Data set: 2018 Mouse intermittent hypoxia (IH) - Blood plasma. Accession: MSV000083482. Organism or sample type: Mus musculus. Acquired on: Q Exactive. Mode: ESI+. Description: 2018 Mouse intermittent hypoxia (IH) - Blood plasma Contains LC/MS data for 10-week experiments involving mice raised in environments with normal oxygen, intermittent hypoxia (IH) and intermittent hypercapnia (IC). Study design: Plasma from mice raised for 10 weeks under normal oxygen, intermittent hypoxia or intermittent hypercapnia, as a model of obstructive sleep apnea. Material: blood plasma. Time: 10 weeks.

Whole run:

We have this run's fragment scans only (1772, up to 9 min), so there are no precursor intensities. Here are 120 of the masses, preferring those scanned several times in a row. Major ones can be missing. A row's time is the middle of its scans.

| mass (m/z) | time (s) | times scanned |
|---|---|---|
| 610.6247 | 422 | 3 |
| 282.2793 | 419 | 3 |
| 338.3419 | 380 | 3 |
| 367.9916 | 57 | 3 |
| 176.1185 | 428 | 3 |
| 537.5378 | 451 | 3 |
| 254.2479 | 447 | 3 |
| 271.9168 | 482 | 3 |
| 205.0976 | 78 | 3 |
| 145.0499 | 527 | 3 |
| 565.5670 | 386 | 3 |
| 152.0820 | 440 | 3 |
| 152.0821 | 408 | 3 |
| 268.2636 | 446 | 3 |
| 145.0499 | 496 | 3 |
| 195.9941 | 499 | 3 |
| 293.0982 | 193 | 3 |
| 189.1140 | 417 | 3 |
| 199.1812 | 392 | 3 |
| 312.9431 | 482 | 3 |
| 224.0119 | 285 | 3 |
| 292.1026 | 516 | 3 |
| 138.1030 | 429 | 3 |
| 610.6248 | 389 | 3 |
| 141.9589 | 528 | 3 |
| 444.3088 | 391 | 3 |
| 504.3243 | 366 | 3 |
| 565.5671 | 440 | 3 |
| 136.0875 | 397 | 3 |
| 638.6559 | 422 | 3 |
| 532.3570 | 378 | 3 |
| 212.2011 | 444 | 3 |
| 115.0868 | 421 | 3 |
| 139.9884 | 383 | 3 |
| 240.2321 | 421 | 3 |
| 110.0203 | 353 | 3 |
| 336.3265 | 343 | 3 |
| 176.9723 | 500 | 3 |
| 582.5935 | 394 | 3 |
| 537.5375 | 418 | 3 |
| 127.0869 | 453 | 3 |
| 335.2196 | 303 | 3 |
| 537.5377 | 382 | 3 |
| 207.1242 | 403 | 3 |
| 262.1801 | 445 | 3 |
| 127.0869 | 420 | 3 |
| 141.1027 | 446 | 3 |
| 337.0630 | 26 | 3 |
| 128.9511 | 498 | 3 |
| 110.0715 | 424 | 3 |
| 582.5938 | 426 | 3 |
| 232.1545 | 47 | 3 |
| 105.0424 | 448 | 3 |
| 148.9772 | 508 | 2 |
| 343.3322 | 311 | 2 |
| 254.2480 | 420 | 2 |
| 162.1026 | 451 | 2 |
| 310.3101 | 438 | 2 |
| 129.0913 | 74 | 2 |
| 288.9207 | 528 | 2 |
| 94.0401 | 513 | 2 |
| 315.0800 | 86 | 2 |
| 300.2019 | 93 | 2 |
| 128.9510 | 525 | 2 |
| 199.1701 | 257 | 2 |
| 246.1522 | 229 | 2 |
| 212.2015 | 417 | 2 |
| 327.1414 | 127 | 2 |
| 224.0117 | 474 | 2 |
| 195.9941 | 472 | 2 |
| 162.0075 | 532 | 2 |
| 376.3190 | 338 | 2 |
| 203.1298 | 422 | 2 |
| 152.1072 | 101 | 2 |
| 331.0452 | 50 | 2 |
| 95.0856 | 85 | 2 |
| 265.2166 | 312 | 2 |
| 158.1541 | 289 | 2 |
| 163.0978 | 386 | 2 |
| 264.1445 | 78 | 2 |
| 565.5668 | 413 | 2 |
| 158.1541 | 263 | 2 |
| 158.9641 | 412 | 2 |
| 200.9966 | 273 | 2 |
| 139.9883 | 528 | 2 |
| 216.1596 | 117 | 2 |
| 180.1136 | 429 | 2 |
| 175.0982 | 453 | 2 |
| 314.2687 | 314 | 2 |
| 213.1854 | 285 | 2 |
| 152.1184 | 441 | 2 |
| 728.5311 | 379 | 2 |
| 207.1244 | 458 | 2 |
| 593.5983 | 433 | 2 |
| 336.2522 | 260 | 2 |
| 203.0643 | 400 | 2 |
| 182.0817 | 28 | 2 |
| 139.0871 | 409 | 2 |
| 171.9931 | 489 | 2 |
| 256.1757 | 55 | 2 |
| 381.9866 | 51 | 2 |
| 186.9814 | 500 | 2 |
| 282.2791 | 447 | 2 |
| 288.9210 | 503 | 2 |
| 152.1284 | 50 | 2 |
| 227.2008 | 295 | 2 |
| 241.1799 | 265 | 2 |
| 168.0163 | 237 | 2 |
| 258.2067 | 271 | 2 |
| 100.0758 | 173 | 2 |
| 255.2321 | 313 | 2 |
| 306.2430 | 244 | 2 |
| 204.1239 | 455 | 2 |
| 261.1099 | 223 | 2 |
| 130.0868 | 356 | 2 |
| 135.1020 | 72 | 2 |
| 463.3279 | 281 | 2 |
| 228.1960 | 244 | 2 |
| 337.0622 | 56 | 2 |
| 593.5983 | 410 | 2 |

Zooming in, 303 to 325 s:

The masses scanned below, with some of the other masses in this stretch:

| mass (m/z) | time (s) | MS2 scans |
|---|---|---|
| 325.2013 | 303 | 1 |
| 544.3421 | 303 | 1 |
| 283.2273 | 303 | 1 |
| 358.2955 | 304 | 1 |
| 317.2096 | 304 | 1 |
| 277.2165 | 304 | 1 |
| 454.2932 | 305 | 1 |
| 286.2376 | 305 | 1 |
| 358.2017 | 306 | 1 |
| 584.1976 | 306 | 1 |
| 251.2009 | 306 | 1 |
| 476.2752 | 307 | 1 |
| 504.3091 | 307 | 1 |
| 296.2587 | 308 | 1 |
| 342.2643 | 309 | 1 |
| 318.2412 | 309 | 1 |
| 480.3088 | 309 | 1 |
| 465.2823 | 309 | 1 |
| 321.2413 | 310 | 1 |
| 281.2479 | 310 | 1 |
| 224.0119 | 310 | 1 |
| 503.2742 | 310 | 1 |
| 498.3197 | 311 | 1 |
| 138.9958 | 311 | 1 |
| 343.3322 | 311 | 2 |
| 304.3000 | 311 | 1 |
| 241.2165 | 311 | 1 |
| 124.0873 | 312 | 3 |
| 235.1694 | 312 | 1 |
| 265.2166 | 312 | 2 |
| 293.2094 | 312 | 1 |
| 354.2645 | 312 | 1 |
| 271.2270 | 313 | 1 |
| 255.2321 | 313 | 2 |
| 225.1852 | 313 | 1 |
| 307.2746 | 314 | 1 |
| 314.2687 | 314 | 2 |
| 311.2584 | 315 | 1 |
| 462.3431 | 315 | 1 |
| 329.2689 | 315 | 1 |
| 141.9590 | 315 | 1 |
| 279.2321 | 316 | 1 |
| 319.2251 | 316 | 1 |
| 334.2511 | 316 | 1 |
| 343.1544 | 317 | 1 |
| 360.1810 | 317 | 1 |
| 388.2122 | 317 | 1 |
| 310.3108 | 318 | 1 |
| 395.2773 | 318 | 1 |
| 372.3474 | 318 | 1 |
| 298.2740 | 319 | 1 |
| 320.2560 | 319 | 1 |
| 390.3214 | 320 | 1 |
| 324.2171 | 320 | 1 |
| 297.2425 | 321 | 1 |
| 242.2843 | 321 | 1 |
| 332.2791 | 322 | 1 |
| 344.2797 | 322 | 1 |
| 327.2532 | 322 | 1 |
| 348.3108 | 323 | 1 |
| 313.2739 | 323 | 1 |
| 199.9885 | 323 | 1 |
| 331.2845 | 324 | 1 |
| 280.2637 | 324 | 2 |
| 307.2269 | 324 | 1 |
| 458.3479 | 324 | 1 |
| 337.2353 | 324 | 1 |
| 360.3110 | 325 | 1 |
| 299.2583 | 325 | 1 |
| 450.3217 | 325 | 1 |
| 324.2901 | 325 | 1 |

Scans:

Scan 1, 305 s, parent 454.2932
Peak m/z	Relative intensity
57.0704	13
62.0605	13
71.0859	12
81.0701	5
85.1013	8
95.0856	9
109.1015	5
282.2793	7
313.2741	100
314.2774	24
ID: Lipid: LPE 16:0 (C21H44NO7P, [M+H]+).
Assigned peaks: 313.2741 C19H37O3+; 282.2793 C18H36NO+; 109.1015 C8H13+; 95.0856 C7H11+; 85.1013 C6H13+; 81.0701 C6H9+; 71.0859 C5H11+; 62.0605 C2H8NO+; 57.0704 C4H9+

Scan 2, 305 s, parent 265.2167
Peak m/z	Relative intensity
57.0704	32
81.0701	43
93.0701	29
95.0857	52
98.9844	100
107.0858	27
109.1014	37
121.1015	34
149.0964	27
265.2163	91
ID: The ion is C17H29O2+. (p = 1.00).
Assigned peaks: 265.2163 C17H29O2+ (precursor); 149.0964 C10H13O+; 121.1015 C9H13+; 109.1014 C8H13+; 107.0858 C8H11+; 95.0857 C7H11+; 93.0701 C7H9+; 81.0701 C6H9+; 57.0704 C4H9+

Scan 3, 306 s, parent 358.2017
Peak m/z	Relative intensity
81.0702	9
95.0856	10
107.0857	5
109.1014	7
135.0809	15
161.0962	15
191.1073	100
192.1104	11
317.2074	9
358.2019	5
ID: Tentatively Bisphenol A diglycidyl ether, CC(C)(c1ccc(OCC2CO2)cc1)c1ccc(OCC2CO2)cc1 (C21H24O4, [M+NH4]+). (p = 0.50). Class: Benzene and substituted derivatives.
Ranked candidates for C21H24O4 [M+NH4]+: Bisphenol A diglycidyl ether, CC(C)(c1ccc(OCC2CO2)cc1)c1ccc(OCC2CO2)cc1, p=0.50; CC(C)(c1ccc(OCC2CO2)cc1)c1ccc(OC2COC2)cc1, p=0.04; none of these, p=0.46
Assigned peaks: 358.2019 C21H28NO4+ (precursor); 191.1073 C12H15O2+; 161.0962 C11H13O+; 135.0809 C9H11O+; 109.1014 C8H13+; 107.0857 C8H11+; 95.0856 C7H11+; 81.0702 C6H9+

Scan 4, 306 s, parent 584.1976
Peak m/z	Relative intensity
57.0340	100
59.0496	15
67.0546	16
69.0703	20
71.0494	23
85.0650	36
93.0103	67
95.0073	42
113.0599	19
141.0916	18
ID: By mass alone: 141.0916 C8H13O2+, 113.0599 C6H9O2+, 85.0650 C5H9O+, 71.0494 C4H7O+, 69.0703 C5H9+, 67.0546 C5H7+, 59.0496 C3H7O+, 57.0340 C3H5O+.

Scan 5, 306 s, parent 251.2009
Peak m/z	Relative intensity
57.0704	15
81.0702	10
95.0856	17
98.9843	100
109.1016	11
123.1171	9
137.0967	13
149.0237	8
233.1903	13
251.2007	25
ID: The ion is C16H27O2+. Much of the strong signal is not assigned to this ion.

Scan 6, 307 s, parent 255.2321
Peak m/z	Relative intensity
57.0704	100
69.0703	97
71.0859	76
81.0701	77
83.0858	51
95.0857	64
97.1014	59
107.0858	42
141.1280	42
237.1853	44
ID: The ion is C16H31O2+. (p = 1.00). Class: Fatty Acyls.
Assigned peaks: 141.1280 C9H17O+; 107.0858 C8H11+; 97.1014 C7H13+; 95.0857 C7H11+; 83.0858 C6H11+; 81.0701 C6H9+; 71.0859 C5H11+; 69.0703 C5H9+; 57.0704 C4H9+

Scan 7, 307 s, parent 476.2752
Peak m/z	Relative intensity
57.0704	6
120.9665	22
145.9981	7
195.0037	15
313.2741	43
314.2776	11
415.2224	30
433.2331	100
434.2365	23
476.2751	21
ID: Elutes with scan 1, and the two masses fit one molecule, C21H44NO7P, as [M+H]+ there and [M+Na]+ here. LPE 16:0, C21H44NO7P, [M+Na]+ (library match). Branching and the place of the chain on the backbone are not determined.
Assigned peaks: 476.2751 C21H44NNaO7P+ (precursor); 433.2331 C19H39NaO7P+; 415.2224 C19H37NaO6P+; 313.2741 C19H37O3+; 195.0037 C3H9NaO6P+; 145.9981 C2H6NNaO3P+; 57.0704 C4H9+

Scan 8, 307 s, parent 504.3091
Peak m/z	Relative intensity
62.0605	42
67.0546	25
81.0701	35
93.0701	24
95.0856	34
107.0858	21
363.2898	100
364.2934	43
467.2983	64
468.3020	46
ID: Fragments are those of a lysophosphatidylethanolamine. Mass fits LPE 20:3, C25H46NO7P, as [M+H]+.
Assigned peaks: 363.2898 C23H39O3+; 107.0858 C8H11+; 95.0856 C7H11+; 93.0701 C7H9+; 81.0701 C6H9+; 67.0546 C5H7+; 62.0605 C2H8NO+

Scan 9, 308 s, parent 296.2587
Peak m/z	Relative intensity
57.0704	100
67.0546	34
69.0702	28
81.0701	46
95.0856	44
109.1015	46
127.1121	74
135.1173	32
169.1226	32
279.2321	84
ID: The ion is C18H34NO2+. (p = 0.99).
Assigned peaks: 279.2321 C18H31O2+; 169.1226 C10H17O2+; 135.1173 C10H15+; 127.1121 C8H15O+; 109.1015 C8H13+; 95.0856 C7H11+; 81.0701 C6H9+; 69.0702 C5H9+; 67.0546 C5H7+; 57.0704 C4H9+

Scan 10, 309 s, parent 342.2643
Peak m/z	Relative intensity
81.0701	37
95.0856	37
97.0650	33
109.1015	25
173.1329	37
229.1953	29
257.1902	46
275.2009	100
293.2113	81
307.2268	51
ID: The ion is C19H36NO4+. (p = 1.00).
Assigned peaks: 307.2268 C19H31O3+; 293.2113 C18H29O3+; 275.2009 C18H27O2+; 257.1902 C18H25O+; 229.1953 C17H25+; 173.1329 C13H17+; 109.1015 C8H13+; 97.0650 C6H9O+; 95.0856 C7H11+; 81.0701 C6H9+

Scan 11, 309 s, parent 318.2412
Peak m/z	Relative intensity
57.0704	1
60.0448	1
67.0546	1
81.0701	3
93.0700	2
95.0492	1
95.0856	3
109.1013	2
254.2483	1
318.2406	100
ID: Tentative composition C18H33NNaO2+. This ion alone may not settle the call. (p = 0.85).
Assigned peaks: 318.2406 C18H33NNaO2+ (precursor); 254.2483 C16H32NO+; 109.1013 C8H13+; 95.0856 C7H11+; 95.0492 C6H7O+; 93.0700 C7H9+; 81.0701 C6H9+; 67.0546 C5H7+; 60.0448 C2H6NO+; 57.0704 C4H9+

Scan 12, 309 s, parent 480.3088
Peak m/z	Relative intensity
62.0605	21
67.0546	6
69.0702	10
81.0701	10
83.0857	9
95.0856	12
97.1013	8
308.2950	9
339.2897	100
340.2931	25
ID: Level 3: LPE 18:1 | C23H46NO7P | [M+H]+. The chain is known only by its carbons and double bonds.
Assigned peaks: 339.2897 C21H39O3+; 308.2950 C20H38NO+; 97.1013 C7H13+; 95.0856 C7H11+; 83.0857 C6H11+; 81.0701 C6H9+; 69.0702 C5H9+; 67.0546 C5H7+; 62.0605 C2H8NO+

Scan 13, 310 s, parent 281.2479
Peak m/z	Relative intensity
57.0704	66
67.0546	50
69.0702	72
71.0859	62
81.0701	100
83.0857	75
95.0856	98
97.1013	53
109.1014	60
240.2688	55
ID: The ion is C18H33O2+. (p = 1.00). Class: Fatty Acyls.
Assigned peaks: 109.1014 C8H13+; 97.1013 C7H13+; 95.0856 C7H11+; 83.0857 C6H11+; 81.0701 C6H9+; 71.0859 C5H11+; 69.0702 C5H9+; 67.0546 C5H7+; 57.0704 C4H9+

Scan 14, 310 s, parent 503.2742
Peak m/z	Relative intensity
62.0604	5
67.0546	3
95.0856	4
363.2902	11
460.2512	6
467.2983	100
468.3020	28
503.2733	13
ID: Mass differences fit HCl to 467.2983. By mass alone: 62.0604 C2H8NO+.

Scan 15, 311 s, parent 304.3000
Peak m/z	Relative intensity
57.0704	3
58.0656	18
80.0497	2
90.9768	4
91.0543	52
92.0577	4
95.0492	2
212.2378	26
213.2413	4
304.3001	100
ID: Benzododecinium, CCCCCCCCCCCC[N+](C)(C)Cc1ccccc1 or a close isomer (C21H38N, [M]+). (p = 0.94).
Assigned peaks: 304.3001 C21H38N+ (precursor); 212.2378 C14H30N+; 91.0543 C7H7+; 80.0497 C5H6N+; 58.0656 C3H8N+; 57.0704 C4H9+

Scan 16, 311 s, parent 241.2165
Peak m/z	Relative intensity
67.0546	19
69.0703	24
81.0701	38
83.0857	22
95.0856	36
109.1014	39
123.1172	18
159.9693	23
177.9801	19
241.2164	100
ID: The ion is C15H29O2+. (p = 0.99).
Assigned peaks: 241.2164 C15H29O2+ (precursor); 123.1172 C9H15+; 109.1014 C8H13+; 95.0856 C7H11+; 83.0857 C6H11+; 81.0701 C6H9+; 69.0703 C5H9+; 67.0546 C5H7+

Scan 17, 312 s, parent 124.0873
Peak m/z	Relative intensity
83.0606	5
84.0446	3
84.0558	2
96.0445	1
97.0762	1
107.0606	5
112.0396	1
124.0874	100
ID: The ion is C6H10N3+. (p = 1.00). Class: Diazines.
Assigned peaks: 124.0874 C6H10N3+ (precursor); 107.0606 C6H7N2+; 97.0762 C5H9N2+; 84.0558 C3H6N3+; 83.0606 C4H7N2+

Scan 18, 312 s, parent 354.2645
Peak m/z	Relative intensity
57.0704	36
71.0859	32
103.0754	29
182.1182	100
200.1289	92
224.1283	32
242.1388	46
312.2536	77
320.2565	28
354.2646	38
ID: The ion is C20H36NO4+. (p = 1.00).
Assigned peaks: 354.2646 C20H36NO4+ (precursor); 312.2536 C18H34NO3+; 242.1388 C12H20NO4+; 224.1283 C12H18NO3+; 200.1289 C10H18NO3+; 182.1182 C10H16NO2+; 103.0754 C5H11O2+; 71.0859 C5H11+; 57.0704 C4H9+

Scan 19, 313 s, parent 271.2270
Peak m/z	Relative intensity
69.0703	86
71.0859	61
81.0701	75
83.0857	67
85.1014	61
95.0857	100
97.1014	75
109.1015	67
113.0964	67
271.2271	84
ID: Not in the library, but it fragments like FA 18:2;O offset by -26.0157 = -C2H2. So [M+H]+ of C16H30O3. Most simply C2H2 fewer, position undetermined. The scaffold is a hypothesis.
Assigned peaks: 271.2271 C16H31O3+ (precursor); 113.0964 C7H13O+; 109.1015 C8H13+; 97.1014 C7H13+; 95.0857 C7H11+; 85.1014 C6H13+; 83.0857 C6H11+; 81.0701 C6H9+; 71.0859 C5H11+; 69.0703 C5H9+

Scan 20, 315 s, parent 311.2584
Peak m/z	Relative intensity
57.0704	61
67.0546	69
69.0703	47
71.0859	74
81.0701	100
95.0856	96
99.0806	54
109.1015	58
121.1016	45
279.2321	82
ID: The ion is C19H35O3+. (p = 1.00). Class: Fatty Acyls.
Assigned peaks: 279.2321 C18H31O2+; 121.1016 C9H13+; 109.1015 C8H13+; 99.0806 C6H11O+; 95.0856 C7H11+; 81.0701 C6H9+; 71.0859 C5H11+; 69.0703 C5H9+; 67.0546 C5H7+; 57.0704 C4H9+

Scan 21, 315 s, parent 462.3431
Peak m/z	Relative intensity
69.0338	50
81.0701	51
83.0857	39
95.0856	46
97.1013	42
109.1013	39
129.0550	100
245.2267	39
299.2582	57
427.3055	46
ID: Likely formula C24H44O7 ([M+NH4]+, ion C24H48NO7+). (p = 1.00).
Ranked candidates for C24H44O7 [M+NH4]+: 9-(5-carboxypentanoyloxy)-10-hydroxyoctadecanoic acid, CCCCCCCCC(O)C(CCCCCCCC(=O)O)OC(=O)CCCCC(=O)O, p=0.06; CCCCCCCCC1OC1CCCCCCCC(=O)OCC(O)C1OCC(O)C1O (in silico), p=0.04; CCCCCCCCC1OC1CCCCCCCC(=O)OC(CO)C1OCC(O)C1O (in silico), p=0.03; none of these, p=0.87
Assigned peaks: 427.3055 C24H43O6+; 299.2582 C18H35O3+; 245.2267 C18H29+; 129.0550 C6H9O3+; 109.1013 C8H13+; 97.1013 C7H13+; 95.0856 C7H11+; 83.0857 C6H11+; 81.0701 C6H9+; 69.0338 C4H5O+

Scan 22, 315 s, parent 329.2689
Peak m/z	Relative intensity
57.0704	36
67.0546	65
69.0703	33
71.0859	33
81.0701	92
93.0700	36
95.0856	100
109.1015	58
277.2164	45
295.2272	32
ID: Likely formula C19H36O4 ([M+H]+, ion C19H37O4+). (p = 0.82).
Assigned peaks: 295.2272 C18H31O3+; 277.2164 C18H29O2+; 109.1015 C8H13+; 95.0856 C7H11+; 93.0700 C7H9+; 81.0701 C6H9+; 71.0859 C5H11+; 69.0703 C5H9+; 67.0546 C5H7+; 57.0704 C4H9+

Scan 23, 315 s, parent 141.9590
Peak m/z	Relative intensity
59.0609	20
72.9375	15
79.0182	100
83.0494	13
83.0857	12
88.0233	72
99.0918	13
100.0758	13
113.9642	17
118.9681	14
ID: Mass differences fit CO to 113.9642.

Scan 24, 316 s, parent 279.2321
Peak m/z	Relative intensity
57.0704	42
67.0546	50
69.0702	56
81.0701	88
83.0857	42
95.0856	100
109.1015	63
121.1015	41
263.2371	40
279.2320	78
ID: The ion is C18H31O2+. (p = 1.00). Class: Fatty Acyls.
Assigned peaks: 279.2320 C18H31O2+ (precursor); 121.1015 C9H13+; 109.1015 C8H13+; 95.0856 C7H11+; 83.0857 C6H11+; 81.0701 C6H9+; 69.0702 C5H9+; 67.0546 C5H7+; 57.0704 C4H9+

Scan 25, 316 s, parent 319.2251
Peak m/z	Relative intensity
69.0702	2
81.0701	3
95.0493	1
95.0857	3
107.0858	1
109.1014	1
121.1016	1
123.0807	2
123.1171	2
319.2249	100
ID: Tentative composition C18H32NaO3+. This ion alone may not settle the call. (p = 0.87).
Assigned peaks: 319.2249 C18H32NaO3+ (precursor); 123.1171 C9H15+; 123.0807 C8H11O+; 121.1016 C9H13+; 109.1014 C8H13+; 107.0858 C8H11+; 95.0857 C7H11+; 95.0493 C6H7O+; 81.0701 C6H9+; 69.0702 C5H9+

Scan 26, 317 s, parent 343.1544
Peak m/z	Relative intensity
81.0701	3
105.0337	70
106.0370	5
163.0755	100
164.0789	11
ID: The ion is C20H23O5+. (p = 1.00). Class: Benzene and substituted derivatives.
Assigned peaks: 163.0755 C10H11O2+; 105.0337 C7H5O+

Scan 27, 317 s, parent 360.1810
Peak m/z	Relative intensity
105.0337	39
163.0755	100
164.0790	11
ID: Tentatively Di(propylene glycol) dibenzoate, CC(COCC(C)OC(=O)c1ccccc1)OC(=O)c1ccccc1 (C20H22O5, [M+NH4]+). (p = 0.63). Class: Benzene and substituted derivatives.
Ranked candidates for C20H22O5 [M+NH4]+: Di(propylene glycol) dibenzoate, CC(COCC(C)OC(=O)c1ccccc1)OC(=O)c1ccccc1, p=0.63; 2-(2-benzoyloxypropoxy)propyl benzoate, CC(COC(=O)c1ccccc1)OCC(C)OC(=O)c1ccccc1, p=0.14; 2-(1-benzoyloxypropan-2-yloxy)propyl benzoate, CC(COC(=O)c1ccccc1)OC(C)COC(=O)c1ccccc1, p=0.06; 3-(3-benzoyloxypropoxy)propyl benzoate, O=C(OCCCOCCCOC(=O)c1ccccc1)c1ccccc1, p=0.04; none of these, p=0.13
Assigned peaks: 163.0755 C10H11O2+; 105.0337 C7H5O+

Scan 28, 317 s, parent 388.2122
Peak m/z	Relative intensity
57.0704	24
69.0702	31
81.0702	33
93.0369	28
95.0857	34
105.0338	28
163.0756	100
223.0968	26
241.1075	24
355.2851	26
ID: Tentative composition C22H30NO5+. (p = 0.83).
Assigned peaks: 241.1075 C12H17O5+; 223.0968 C12H15O4+; 163.0756 C10H11O2+; 105.0338 C7H5O+; 95.0857 C7H11+; 81.0702 C6H9+; 69.0702 C5H9+; 57.0704 C4H9+

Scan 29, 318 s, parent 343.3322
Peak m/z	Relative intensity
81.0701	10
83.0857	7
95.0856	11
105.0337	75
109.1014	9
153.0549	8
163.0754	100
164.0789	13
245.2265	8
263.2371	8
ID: Candidate ion formulas, none certain: C20H43N2O2+, score 0.54. If right, neutral C20H42N2O2, [M+H]+. Assuming C20H43N2O2+: fragments: 109.1014 C8H13+, 95.0856 C7H11+, 83.0857 C6H11+, 81.0701 C6H9+.

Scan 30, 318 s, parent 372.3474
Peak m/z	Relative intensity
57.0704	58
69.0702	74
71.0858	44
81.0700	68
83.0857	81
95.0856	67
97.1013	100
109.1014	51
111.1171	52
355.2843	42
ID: The ion is C22H46NO3+. (p = 0.99).
Assigned peaks: 111.1171 C8H15+; 109.1014 C8H13+; 97.1013 C7H13+; 95.0856 C7H11+; 83.0857 C6H11+; 81.0700 C6H9+; 71.0858 C5H11+; 69.0702 C5H9+; 57.0704 C4H9+

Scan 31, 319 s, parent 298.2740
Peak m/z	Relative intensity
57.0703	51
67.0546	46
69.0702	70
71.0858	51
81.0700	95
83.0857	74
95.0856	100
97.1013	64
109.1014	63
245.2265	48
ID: The ion is C18H36NO2+. (p = 1.00).
Assigned peaks: 245.2265 C18H29+; 109.1014 C8H13+; 97.1013 C7H13+; 95.0856 C7H11+; 83.0857 C6H11+; 81.0700 C6H9+; 71.0858 C5H11+; 69.0702 C5H9+; 67.0546 C5H7+; 57.0703 C4H9+

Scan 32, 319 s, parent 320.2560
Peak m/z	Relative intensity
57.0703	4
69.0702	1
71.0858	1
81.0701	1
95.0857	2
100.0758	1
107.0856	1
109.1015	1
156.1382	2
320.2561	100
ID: The ion is C18H35NNaO2+. This ion alone may not settle the call. (p = 0.91).
Assigned peaks: 320.2561 C18H35NNaO2+ (precursor); 156.1382 C9H18NO+; 109.1015 C8H13+; 107.0856 C8H11+; 100.0758 C5H10NO+; 95.0857 C7H11+; 81.0701 C6H9+; 71.0858 C5H11+; 69.0702 C5H9+; 57.0703 C4H9+

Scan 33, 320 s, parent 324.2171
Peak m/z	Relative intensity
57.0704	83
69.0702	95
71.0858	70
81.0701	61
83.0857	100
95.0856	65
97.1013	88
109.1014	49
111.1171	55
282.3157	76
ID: The ion is C18H30NO4+. (p = 0.98).
Assigned peaks: 111.1171 C8H15+; 109.1014 C8H13+; 97.1013 C7H13+; 95.0856 C7H11+; 83.0857 C6H11+; 81.0701 C6H9+; 71.0858 C5H11+; 69.0702 C5H9+; 57.0704 C4H9+

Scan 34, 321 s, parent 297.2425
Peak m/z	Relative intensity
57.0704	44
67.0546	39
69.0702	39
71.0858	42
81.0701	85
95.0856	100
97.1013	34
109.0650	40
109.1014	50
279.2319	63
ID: The ion is C18H33O3+. (p = 1.00).
Assigned peaks: 279.2319 C18H31O2+; 109.1014 C8H13+; 109.0650 C7H9O+; 97.1013 C7H13+; 95.0856 C7H11+; 81.0701 C6H9+; 71.0858 C5H11+; 69.0702 C5H9+; 67.0546 C5H7+; 57.0704 C4H9+

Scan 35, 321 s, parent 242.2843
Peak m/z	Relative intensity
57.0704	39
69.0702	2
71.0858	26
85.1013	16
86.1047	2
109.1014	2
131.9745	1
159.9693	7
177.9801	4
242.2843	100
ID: The ion is C16H36N+. (p = 1.00). Class: Organonitrogen compounds.
Assigned peaks: 242.2843 C16H36N+ (precursor); 85.1013 C6H13+; 71.0858 C5H11+; 69.0702 C5H9+; 57.0704 C4H9+

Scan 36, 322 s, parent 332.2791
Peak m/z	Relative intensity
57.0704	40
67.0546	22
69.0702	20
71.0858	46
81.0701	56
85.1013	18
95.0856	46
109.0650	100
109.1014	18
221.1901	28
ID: Likely formula C18H34O4 ([M+NH4]+, ion C18H38NO4+). (p = 0.92).
Assigned peaks: 221.1901 C15H25O+; 109.1014 C8H13+; 109.0650 C7H9O+; 95.0856 C7H11+; 85.1013 C6H13+; 81.0701 C6H9+; 71.0858 C5H11+; 69.0702 C5H9+; 67.0546 C5H7+; 57.0704 C4H9+

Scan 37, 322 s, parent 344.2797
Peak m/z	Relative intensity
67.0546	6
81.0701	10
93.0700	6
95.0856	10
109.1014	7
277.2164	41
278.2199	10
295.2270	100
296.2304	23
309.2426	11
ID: Likely formula C19H34O4 ([M+NH4]+, ion C19H38NO4+). (p = 0.95). Class: Fatty Acyls.
Assigned peaks: 309.2426 C19H33O3+; 295.2270 C18H31O3+; 277.2164 C18H29O2+; 109.1014 C8H13+; 95.0856 C7H11+; 93.0700 C7H9+; 81.0701 C6H9+; 67.0546 C5H7+

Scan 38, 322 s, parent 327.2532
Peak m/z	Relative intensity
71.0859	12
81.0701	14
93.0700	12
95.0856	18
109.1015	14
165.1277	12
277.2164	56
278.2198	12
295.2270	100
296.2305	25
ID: Elutes with scan 37, and together they fit one molecule, C19H34O4, as [M+NH4]+ there and [M+H]+ here. That would make the ion C19H35O4+.
Ranked candidates for C19H34O4 [M+H]+: methyl 9,12-dioxooctadecanoate, CCCCCCC(=O)CCC(=O)CCCCCCCC(=O)OC, p=0.22; methyl 8,11-dioxooctadecanoate, CCCCCCCC(=O)CCC(=O)CCCCCCC(=O)OC, p=0.03; none of these, p=0.75
Assigned peaks: 295.2270 C18H31O3+; 277.2164 C18H29O2+; 165.1277 C11H17O+; 109.1015 C8H13+; 95.0856 C7H11+; 93.0700 C7H9+; 81.0701 C6H9+; 71.0859 C5H11+

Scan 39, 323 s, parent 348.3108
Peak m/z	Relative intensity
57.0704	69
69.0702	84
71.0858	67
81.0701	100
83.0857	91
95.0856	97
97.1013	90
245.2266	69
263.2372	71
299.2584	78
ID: Likely formula C19H38O4 ([M+NH4]+, ion C19H42NO4+). (p = 0.99). Class: Fatty Acyls.
Ranked candidates for C19H38O4 [M+NH4]+: 9-hydroxy-10-methoxyoctadecanoic acid, CCCCCCCCC(OC)C(O)CCCCCCCC(=O)O, p=0.23; methyl 9,18-dihydroxyoctadecanoate, COC(=O)CCCCCCCC(O)CCCCCCCCCO, p=0.08; 10-hydroxy-9-methoxyoctadecanoic acid, CCCCCCCCC(O)C(CCCCCCCC(=O)O)OC, p=0.07; methyl 10,18-dihydroxyoctadecanoate, COC(=O)CCCCCCCCC(O)CCCCCCCCO, p=0.04; none of these, p=0.58
Assigned peaks: 299.2584 C18H35O3+; 263.2372 C18H31O+; 245.2266 C18H29+; 97.1013 C7H13+; 95.0856 C7H11+; 83.0857 C6H11+; 81.0701 C6H9+; 71.0858 C5H11+; 69.0702 C5H9+; 57.0704 C4H9+

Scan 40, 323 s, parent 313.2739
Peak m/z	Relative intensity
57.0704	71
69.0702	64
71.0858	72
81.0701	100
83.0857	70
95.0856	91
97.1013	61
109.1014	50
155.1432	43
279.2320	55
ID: Comes out with scan 39, and the two masses fit one molecule, C19H38O4, as [M+NH4]+ there and [M+H-H2O]+ here. The ion is then C19H37O3+.
Assigned peaks: 279.2320 C18H31O2+; 155.1432 C10H19O+; 109.1014 C8H13+; 97.1013 C7H13+; 95.0856 C7H11+; 83.0857 C6H11+; 81.0701 C6H9+; 71.0858 C5H11+; 69.0702 C5H9+; 57.0704 C4H9+

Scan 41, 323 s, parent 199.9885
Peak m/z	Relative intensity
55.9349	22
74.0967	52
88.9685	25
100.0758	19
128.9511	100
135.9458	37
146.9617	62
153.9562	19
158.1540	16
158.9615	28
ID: Likely inorganic or metal-containing ion. (p = 0.80)

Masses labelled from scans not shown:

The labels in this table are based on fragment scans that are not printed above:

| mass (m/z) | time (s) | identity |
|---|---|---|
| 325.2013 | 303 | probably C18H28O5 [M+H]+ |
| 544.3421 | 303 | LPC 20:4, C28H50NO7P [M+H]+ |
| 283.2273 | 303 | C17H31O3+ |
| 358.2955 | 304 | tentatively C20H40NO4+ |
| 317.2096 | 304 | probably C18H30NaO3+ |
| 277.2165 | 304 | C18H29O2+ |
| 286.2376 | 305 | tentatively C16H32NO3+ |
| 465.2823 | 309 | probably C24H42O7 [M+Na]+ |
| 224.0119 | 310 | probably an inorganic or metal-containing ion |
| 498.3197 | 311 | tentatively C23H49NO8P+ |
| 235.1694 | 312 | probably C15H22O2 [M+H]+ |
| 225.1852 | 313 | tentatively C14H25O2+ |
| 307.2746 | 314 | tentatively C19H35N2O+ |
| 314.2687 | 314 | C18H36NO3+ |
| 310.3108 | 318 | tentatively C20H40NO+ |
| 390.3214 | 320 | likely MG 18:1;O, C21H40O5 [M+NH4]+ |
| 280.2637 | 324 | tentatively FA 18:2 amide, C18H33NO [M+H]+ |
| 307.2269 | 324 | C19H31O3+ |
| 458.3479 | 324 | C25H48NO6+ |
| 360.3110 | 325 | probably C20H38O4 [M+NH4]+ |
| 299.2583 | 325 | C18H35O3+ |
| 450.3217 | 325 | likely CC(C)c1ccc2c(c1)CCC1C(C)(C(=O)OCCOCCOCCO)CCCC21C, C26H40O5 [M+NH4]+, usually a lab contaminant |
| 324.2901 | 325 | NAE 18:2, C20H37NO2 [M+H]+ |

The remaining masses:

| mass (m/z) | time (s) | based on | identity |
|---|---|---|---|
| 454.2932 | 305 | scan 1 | LPE 16:0, C21H44NO7P [M+H]+ |
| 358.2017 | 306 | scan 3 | tentatively Bisphenol A diglycidyl ether, C21H24O4 [M+NH4]+, usually a lab contaminant |
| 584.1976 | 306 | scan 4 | unknown |
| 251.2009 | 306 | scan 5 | probably C16H27O2+ (the spectrum may be mixed) |
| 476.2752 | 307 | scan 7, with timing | probably [M+Na]+ of the molecule that gives 454.2932 (LPE 16:0) |
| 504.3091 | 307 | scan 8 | LPE 20:3, C25H46NO7P [M+H]+ |
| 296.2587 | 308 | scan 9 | C18H34NO2+ |
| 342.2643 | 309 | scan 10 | C19H36NO4+ |
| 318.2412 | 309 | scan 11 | tentatively C18H33NNaO2+ |
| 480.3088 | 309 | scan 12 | LPE 18:1, C23H46NO7P [M+H]+ |
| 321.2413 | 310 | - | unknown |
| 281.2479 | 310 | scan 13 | C18H33O2+ |
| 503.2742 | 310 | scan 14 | unknown |
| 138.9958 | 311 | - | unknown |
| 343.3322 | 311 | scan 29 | unknown |
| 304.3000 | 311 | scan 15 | Benzododecinium or an isomer, C21H38N [M]+, usually a lab contaminant |
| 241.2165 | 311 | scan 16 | C15H29O2+ |
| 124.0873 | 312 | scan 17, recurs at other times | C6H10N3+ (perhaps background, or a peak's tail) |
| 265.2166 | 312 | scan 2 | C17H29O2+ |
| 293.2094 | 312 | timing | probably [M+Na]+ of the molecule that gives 271.2270 (C16H30O3) |
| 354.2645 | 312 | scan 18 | C20H36NO4+ |
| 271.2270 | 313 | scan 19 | probably C16H30O3 [M+H]+ |
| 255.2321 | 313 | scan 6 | C16H31O2+ |
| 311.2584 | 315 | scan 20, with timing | probably [M+H-H2O]+ of the molecule that gives 329.2689 (C19H36O4) |
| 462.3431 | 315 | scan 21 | probably C24H44O7 [M+NH4]+ |
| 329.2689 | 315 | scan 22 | probably C19H36O4 [M+H]+ |
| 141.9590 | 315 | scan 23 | unknown |
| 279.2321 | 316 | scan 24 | C18H31O2+ |
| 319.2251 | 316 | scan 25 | tentatively C18H32NaO3+ |
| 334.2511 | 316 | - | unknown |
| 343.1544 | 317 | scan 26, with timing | probably [M+H]+ of the molecule that gives 360.1810 (tentatively Di(propylene glycol) dibenzoate), usually a lab contaminant |
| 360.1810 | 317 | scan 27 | tentatively Di(propylene glycol) dibenzoate, C20H22O5 [M+NH4]+, usually a lab contaminant |
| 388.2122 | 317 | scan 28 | tentatively C22H30NO5+ |
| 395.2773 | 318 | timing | probably [M+Na]+ of the molecule that gives 390.3214 (likely MG 18:1;O) |
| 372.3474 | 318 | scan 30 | C22H46NO3+ |
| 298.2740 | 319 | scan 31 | C18H36NO2+ |
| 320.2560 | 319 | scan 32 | probably C18H35NNaO2+ |
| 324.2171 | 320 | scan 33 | C18H30NO4+ |
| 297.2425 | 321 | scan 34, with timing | probably [M+H-H2O]+ of the molecule that gives 332.2791 (C18H34O4) |
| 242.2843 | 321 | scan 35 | C16H36N+ |
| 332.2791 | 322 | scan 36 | probably C18H34O4 [M+NH4]+ |
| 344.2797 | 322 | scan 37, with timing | probably [M+NH4]+ of the molecule that gives 327.2532 (C19H34O4) |
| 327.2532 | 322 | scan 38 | probably C19H34O4 [M+H]+ |
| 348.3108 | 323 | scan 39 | probably C19H38O4 [M+NH4]+ |
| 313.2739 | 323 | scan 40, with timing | probably [M+H-H2O]+ of the molecule that gives 348.3108 (C19H38O4) |
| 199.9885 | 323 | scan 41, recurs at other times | probably an inorganic or metal-containing ion (perhaps background, or a peak's tail) |
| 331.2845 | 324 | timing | probably [M+H]+ of the molecule that gives 348.3108 (C19H38O4) |
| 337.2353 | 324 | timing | probably [M+Na]+ of the molecule that gives 332.2791 (C18H34O4) |

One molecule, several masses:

- At 305 s, 2 masses probably come from one molecule, LPE 16:0 (C21H44NO7P): 454.2932 [M+H]+ and 476.2752 [M+Na]+.
- At 313 s, 2 masses probably come from one molecule, C16H30O3: 271.2270 [M+H]+ and 293.2094 [M+Na]+.
- At 315 s, 2 masses probably come from one molecule, C19H36O4: 329.2689 [M+H]+ and 311.2584 [M+H-H2O]+.
- At 317 s, 2 masses probably come from one molecule, tentatively Di(propylene glycol) dibenzoate (C20H22O5), usually a lab contaminant: 360.1810 [M+NH4]+ and 343.1544 [M+H]+.
- At 320 s, 2 masses probably come from one molecule, likely MG 18:1;O (C21H40O5): 390.3214 [M+NH4]+ and 395.2773 [M+Na]+.
- At 322 s, 3 masses probably come from one molecule, C18H34O4: 332.2791 [M+NH4]+, 337.2353 [M+Na]+ and 297.2425 [M+H-H2O]+.
- At 322 s, 2 masses probably come from one molecule, C19H34O4: 327.2532 [M+H]+ and 344.2797 [M+NH4]+.
- At 323 s, 3 masses probably come from one molecule, C19H38O4: 348.3108 [M+NH4]+, 331.2845 [M+H]+ and 313.2739 [M+H-H2O]+.